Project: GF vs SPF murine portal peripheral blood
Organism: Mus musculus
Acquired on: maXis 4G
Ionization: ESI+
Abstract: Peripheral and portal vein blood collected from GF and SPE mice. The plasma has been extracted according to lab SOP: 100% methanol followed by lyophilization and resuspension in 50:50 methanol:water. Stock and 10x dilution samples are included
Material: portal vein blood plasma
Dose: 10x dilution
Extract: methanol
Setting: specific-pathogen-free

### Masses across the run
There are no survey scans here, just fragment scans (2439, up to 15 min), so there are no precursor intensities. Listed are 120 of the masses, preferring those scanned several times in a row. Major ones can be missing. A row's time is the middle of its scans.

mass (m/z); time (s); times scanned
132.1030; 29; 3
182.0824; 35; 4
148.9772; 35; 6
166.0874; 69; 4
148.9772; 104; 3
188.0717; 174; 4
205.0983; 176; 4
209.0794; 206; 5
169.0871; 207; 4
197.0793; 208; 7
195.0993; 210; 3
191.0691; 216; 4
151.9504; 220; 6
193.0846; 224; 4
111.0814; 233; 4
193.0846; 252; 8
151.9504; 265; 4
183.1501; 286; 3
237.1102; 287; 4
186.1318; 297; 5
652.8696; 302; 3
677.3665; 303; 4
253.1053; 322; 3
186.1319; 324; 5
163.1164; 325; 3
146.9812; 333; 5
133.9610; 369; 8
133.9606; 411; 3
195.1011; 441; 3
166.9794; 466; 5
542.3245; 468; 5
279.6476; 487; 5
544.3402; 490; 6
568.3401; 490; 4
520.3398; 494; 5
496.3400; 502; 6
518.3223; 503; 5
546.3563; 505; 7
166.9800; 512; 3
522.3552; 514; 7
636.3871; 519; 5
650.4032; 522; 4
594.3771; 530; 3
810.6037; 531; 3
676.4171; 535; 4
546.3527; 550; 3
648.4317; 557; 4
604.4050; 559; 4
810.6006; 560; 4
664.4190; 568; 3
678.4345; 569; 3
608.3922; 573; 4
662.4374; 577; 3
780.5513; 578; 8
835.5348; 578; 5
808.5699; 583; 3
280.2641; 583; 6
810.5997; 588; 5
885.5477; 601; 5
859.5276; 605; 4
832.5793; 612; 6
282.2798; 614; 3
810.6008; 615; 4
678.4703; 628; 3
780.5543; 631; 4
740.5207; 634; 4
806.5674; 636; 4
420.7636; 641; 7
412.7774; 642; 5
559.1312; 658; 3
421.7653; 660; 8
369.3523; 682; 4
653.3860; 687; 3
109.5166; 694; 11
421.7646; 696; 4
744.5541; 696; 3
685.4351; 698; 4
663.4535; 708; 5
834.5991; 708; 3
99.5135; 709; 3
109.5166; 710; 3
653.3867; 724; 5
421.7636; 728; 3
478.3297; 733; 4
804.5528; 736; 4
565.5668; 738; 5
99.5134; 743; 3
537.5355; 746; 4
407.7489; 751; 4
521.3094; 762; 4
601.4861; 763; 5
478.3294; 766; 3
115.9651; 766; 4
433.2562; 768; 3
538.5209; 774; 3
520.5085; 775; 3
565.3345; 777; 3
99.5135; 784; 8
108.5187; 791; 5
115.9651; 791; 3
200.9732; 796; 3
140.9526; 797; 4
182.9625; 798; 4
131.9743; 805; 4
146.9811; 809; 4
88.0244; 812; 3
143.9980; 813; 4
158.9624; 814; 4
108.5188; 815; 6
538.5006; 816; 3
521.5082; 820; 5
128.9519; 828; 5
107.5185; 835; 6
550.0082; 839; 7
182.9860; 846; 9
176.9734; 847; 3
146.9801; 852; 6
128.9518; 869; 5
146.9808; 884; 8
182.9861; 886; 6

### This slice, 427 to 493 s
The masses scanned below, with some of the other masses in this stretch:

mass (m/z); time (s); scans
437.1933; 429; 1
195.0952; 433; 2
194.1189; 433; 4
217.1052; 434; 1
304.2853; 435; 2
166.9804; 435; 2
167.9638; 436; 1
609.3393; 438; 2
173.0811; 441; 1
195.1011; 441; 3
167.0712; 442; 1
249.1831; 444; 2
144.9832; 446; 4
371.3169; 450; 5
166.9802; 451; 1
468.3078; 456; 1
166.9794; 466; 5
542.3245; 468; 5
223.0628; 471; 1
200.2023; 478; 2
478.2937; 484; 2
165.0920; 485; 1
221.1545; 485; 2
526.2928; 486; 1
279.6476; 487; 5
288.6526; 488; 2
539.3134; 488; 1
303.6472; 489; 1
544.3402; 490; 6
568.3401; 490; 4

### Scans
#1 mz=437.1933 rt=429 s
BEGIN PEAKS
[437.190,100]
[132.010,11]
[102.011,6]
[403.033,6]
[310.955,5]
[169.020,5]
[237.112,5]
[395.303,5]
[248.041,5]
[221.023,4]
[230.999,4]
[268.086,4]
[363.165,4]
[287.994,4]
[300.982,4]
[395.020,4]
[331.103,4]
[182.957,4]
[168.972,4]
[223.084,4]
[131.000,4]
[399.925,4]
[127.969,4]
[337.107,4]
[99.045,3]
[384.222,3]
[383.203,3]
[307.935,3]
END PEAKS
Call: Not annotated.

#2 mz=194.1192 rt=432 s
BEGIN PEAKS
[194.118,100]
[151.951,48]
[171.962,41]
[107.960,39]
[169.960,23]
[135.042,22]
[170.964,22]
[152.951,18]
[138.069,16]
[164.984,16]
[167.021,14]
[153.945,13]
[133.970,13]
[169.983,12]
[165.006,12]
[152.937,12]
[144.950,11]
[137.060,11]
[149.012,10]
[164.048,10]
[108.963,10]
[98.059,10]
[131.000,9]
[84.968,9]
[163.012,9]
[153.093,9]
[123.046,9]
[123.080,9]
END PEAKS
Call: Reads as inorganic or metal-containing ion. This scan alone may not settle the call.

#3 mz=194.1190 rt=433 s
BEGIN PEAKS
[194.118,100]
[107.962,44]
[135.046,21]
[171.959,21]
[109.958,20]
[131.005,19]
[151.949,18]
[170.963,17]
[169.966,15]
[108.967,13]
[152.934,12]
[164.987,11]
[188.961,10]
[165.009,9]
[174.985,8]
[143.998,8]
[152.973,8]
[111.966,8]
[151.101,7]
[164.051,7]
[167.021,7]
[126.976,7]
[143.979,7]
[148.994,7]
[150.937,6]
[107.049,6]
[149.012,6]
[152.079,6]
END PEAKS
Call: Reads as inorganic or metal-containing ion. This scan alone may not settle the call.

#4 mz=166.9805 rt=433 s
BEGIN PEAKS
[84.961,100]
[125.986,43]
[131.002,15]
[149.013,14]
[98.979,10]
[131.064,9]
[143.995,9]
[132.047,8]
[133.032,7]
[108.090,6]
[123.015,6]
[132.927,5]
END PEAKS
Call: Likely iron adduct ion: FeC6H7O2+.

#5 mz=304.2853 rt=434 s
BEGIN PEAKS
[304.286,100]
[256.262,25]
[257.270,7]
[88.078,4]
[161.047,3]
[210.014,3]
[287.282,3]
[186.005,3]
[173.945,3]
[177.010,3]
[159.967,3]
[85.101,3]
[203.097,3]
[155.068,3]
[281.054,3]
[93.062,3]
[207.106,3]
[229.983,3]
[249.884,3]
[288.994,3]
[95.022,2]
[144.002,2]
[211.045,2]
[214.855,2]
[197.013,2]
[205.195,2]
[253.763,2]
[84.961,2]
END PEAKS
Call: Tentative composition C17H38NO3+. This scan alone may not settle the call.

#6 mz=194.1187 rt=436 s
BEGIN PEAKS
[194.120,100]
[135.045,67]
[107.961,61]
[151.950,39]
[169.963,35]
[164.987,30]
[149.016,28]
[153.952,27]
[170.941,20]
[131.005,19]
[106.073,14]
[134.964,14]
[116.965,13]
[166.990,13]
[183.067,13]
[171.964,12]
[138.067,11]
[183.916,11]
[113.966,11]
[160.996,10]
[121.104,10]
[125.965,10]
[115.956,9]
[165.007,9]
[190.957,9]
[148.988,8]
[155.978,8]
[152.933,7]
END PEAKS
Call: Tentative composition C11H16NO2+. This scan alone may not settle the call. Much of the strong signal is not assigned to this ion.

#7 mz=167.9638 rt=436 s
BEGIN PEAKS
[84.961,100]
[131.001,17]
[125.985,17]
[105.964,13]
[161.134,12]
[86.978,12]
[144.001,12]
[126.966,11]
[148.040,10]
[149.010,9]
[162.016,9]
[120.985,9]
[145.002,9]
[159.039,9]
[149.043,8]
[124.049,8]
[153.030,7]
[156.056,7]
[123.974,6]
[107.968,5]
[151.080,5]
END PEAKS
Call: Reads as inorganic or metal-containing ion. This scan alone may not settle the call.

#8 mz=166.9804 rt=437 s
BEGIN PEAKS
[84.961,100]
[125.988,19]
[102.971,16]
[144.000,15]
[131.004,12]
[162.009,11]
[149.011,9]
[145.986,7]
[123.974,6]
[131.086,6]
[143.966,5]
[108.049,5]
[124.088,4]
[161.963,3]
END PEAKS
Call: Likely iron adduct ion: FeC6H7O2+.

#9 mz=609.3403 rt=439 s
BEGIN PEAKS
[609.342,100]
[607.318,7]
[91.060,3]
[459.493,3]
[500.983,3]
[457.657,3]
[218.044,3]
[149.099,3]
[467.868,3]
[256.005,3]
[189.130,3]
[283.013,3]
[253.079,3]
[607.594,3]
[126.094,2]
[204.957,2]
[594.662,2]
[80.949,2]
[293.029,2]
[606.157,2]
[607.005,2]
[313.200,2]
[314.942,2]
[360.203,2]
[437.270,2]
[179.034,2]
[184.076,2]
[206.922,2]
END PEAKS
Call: Tentative composition C34H50NaO8+. This ion alone may not settle the call.

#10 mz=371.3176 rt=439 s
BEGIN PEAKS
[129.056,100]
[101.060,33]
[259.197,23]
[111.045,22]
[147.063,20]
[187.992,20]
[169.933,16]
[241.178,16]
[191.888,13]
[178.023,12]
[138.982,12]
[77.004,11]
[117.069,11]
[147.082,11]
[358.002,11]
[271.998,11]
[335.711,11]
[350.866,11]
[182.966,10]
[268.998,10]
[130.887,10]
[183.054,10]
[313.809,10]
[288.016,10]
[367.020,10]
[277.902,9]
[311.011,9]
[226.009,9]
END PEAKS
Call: Tentative composition C22H43O4+. This scan alone may not settle the call. Much of the strong signal is not assigned to this ion.

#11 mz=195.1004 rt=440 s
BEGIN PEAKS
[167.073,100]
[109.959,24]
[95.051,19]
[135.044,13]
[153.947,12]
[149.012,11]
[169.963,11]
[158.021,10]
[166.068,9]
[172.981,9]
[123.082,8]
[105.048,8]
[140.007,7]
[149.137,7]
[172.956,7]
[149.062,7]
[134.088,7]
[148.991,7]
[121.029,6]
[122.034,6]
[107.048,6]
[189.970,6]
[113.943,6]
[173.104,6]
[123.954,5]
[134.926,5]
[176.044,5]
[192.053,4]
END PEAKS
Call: Ion formula C11H15O3+; adduct and structure open. This scan alone may not settle the call. Much of the strong signal is not assigned to this ion.

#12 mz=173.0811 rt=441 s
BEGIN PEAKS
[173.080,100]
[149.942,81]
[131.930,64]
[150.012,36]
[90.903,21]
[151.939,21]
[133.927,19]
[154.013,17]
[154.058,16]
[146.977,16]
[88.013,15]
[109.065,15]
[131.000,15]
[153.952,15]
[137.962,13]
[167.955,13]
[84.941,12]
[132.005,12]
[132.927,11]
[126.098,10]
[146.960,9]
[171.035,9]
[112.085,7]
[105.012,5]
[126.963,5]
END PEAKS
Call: Mass differences fit CH2O2 + H2O to 109.065.

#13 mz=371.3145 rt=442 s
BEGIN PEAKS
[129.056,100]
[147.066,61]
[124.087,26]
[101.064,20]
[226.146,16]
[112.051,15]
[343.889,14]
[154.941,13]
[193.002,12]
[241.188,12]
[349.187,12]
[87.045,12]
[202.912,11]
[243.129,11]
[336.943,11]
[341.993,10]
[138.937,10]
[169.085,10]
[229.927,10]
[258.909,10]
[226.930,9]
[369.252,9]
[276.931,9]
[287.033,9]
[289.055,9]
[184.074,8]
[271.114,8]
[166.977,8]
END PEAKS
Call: Tentative composition C22H43O4+.

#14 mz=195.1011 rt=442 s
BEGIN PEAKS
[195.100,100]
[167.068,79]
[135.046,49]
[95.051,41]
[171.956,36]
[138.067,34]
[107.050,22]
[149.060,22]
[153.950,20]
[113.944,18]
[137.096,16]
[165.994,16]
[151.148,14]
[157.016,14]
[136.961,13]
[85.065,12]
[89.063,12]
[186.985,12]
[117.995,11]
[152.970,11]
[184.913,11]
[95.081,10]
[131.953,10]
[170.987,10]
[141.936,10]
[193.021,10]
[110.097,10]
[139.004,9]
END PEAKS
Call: Mass differences fit C2H6O to 149.060.

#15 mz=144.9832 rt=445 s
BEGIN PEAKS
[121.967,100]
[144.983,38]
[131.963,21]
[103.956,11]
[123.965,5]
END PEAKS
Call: Tentative composition C5H2N2NaS+. This spectrum alone may not be enough to confirm it. Much of the strong signal is not assigned to this ion.

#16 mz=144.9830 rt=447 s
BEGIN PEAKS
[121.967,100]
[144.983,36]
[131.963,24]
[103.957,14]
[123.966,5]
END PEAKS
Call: Reads as inorganic or metal-containing ion. This scan alone may not settle the call.

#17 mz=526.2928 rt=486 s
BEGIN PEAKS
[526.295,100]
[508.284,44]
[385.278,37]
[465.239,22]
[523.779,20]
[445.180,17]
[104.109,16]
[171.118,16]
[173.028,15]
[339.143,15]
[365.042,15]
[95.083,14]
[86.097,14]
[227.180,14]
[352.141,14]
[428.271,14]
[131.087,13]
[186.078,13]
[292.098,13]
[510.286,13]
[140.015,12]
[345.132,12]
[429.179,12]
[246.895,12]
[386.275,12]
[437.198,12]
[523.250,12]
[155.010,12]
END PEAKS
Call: Level 3: LPE 22:6 | C27H44NO7P | [M+H]+.
Assigned peaks:
- 526.295 precursor
- 508.284 C27H43NO6P+ loss of H2O
- 437.198 C22H32NO6P+•
- 227.180 C17H23+
- 186.078 C8H12NO4+
- 171.118 C13H15+
- 131.087 C10H11+

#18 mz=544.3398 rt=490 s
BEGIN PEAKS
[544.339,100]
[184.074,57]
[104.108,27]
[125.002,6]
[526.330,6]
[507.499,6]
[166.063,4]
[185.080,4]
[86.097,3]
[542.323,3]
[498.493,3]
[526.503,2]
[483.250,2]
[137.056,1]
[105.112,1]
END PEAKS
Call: [M+H]+ of LPC 20:4, C28H50NO7P (rule-based lipid annotation).
Assigned peaks:
- 544.339 precursor
- 526.330 C28H49NO6P+ loss of H2O
- 184.074 C5H15NO4P+
- 104.108 C5H14NO+
- 86.097 C5H12N+

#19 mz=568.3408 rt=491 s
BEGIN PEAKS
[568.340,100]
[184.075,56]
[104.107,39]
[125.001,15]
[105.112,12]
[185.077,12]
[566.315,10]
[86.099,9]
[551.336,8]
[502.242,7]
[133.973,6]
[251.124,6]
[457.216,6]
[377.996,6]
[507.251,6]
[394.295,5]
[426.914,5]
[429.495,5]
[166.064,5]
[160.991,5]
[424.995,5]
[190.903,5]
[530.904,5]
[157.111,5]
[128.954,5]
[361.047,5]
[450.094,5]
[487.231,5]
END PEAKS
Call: Fragments are those of a lysophosphatidylcholine. Mass fits LPC 22:6, C30H50NO7P, as [M+H]+.
Assigned peaks:
- 568.340 precursor
- 184.075 C5H15NO4P+
- 166.064 C5H13NO3P+
- 125.001 C2H6O4P+
- 104.107 C5H14NO+

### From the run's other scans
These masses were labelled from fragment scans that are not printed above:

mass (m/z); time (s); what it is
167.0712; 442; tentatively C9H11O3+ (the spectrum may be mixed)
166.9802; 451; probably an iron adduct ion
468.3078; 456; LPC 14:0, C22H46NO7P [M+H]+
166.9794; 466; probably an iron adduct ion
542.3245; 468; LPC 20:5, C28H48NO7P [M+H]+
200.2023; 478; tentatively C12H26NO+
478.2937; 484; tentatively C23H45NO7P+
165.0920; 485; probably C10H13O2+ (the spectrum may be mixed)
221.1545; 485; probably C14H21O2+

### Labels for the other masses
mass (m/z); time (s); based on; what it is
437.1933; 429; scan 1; unknown
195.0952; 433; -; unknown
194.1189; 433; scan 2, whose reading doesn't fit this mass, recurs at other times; unknown (perhaps background, or a peak's tail)
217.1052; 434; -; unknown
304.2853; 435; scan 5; tentatively C17H38NO3+
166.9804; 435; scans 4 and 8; probably an iron adduct ion
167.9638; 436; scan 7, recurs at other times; probably an inorganic or metal-containing ion (perhaps background, or a peak's tail)
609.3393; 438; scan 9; tentatively C34H50NaO8+
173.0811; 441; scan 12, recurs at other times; unknown (perhaps background, or a peak's tail)
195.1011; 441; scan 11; probably C11H15O3+ (the spectrum may be mixed)
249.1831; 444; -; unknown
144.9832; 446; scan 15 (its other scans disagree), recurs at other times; tentatively C5H2N2NaS+ (the spectrum may be mixed) (perhaps background, or a peak's tail)
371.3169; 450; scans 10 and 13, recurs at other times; tentatively C22H43O4+ (the spectrum may be mixed) (perhaps background, or a peak's tail)
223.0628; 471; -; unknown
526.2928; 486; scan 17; LPE 22:6, C27H44NO7P [M+H]+
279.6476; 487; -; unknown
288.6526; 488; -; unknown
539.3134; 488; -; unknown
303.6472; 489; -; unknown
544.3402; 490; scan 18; LPC 20:4, C28H50NO7P [M+H]+
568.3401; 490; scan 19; LPC 22:6, C30H50NO7P [M+H]+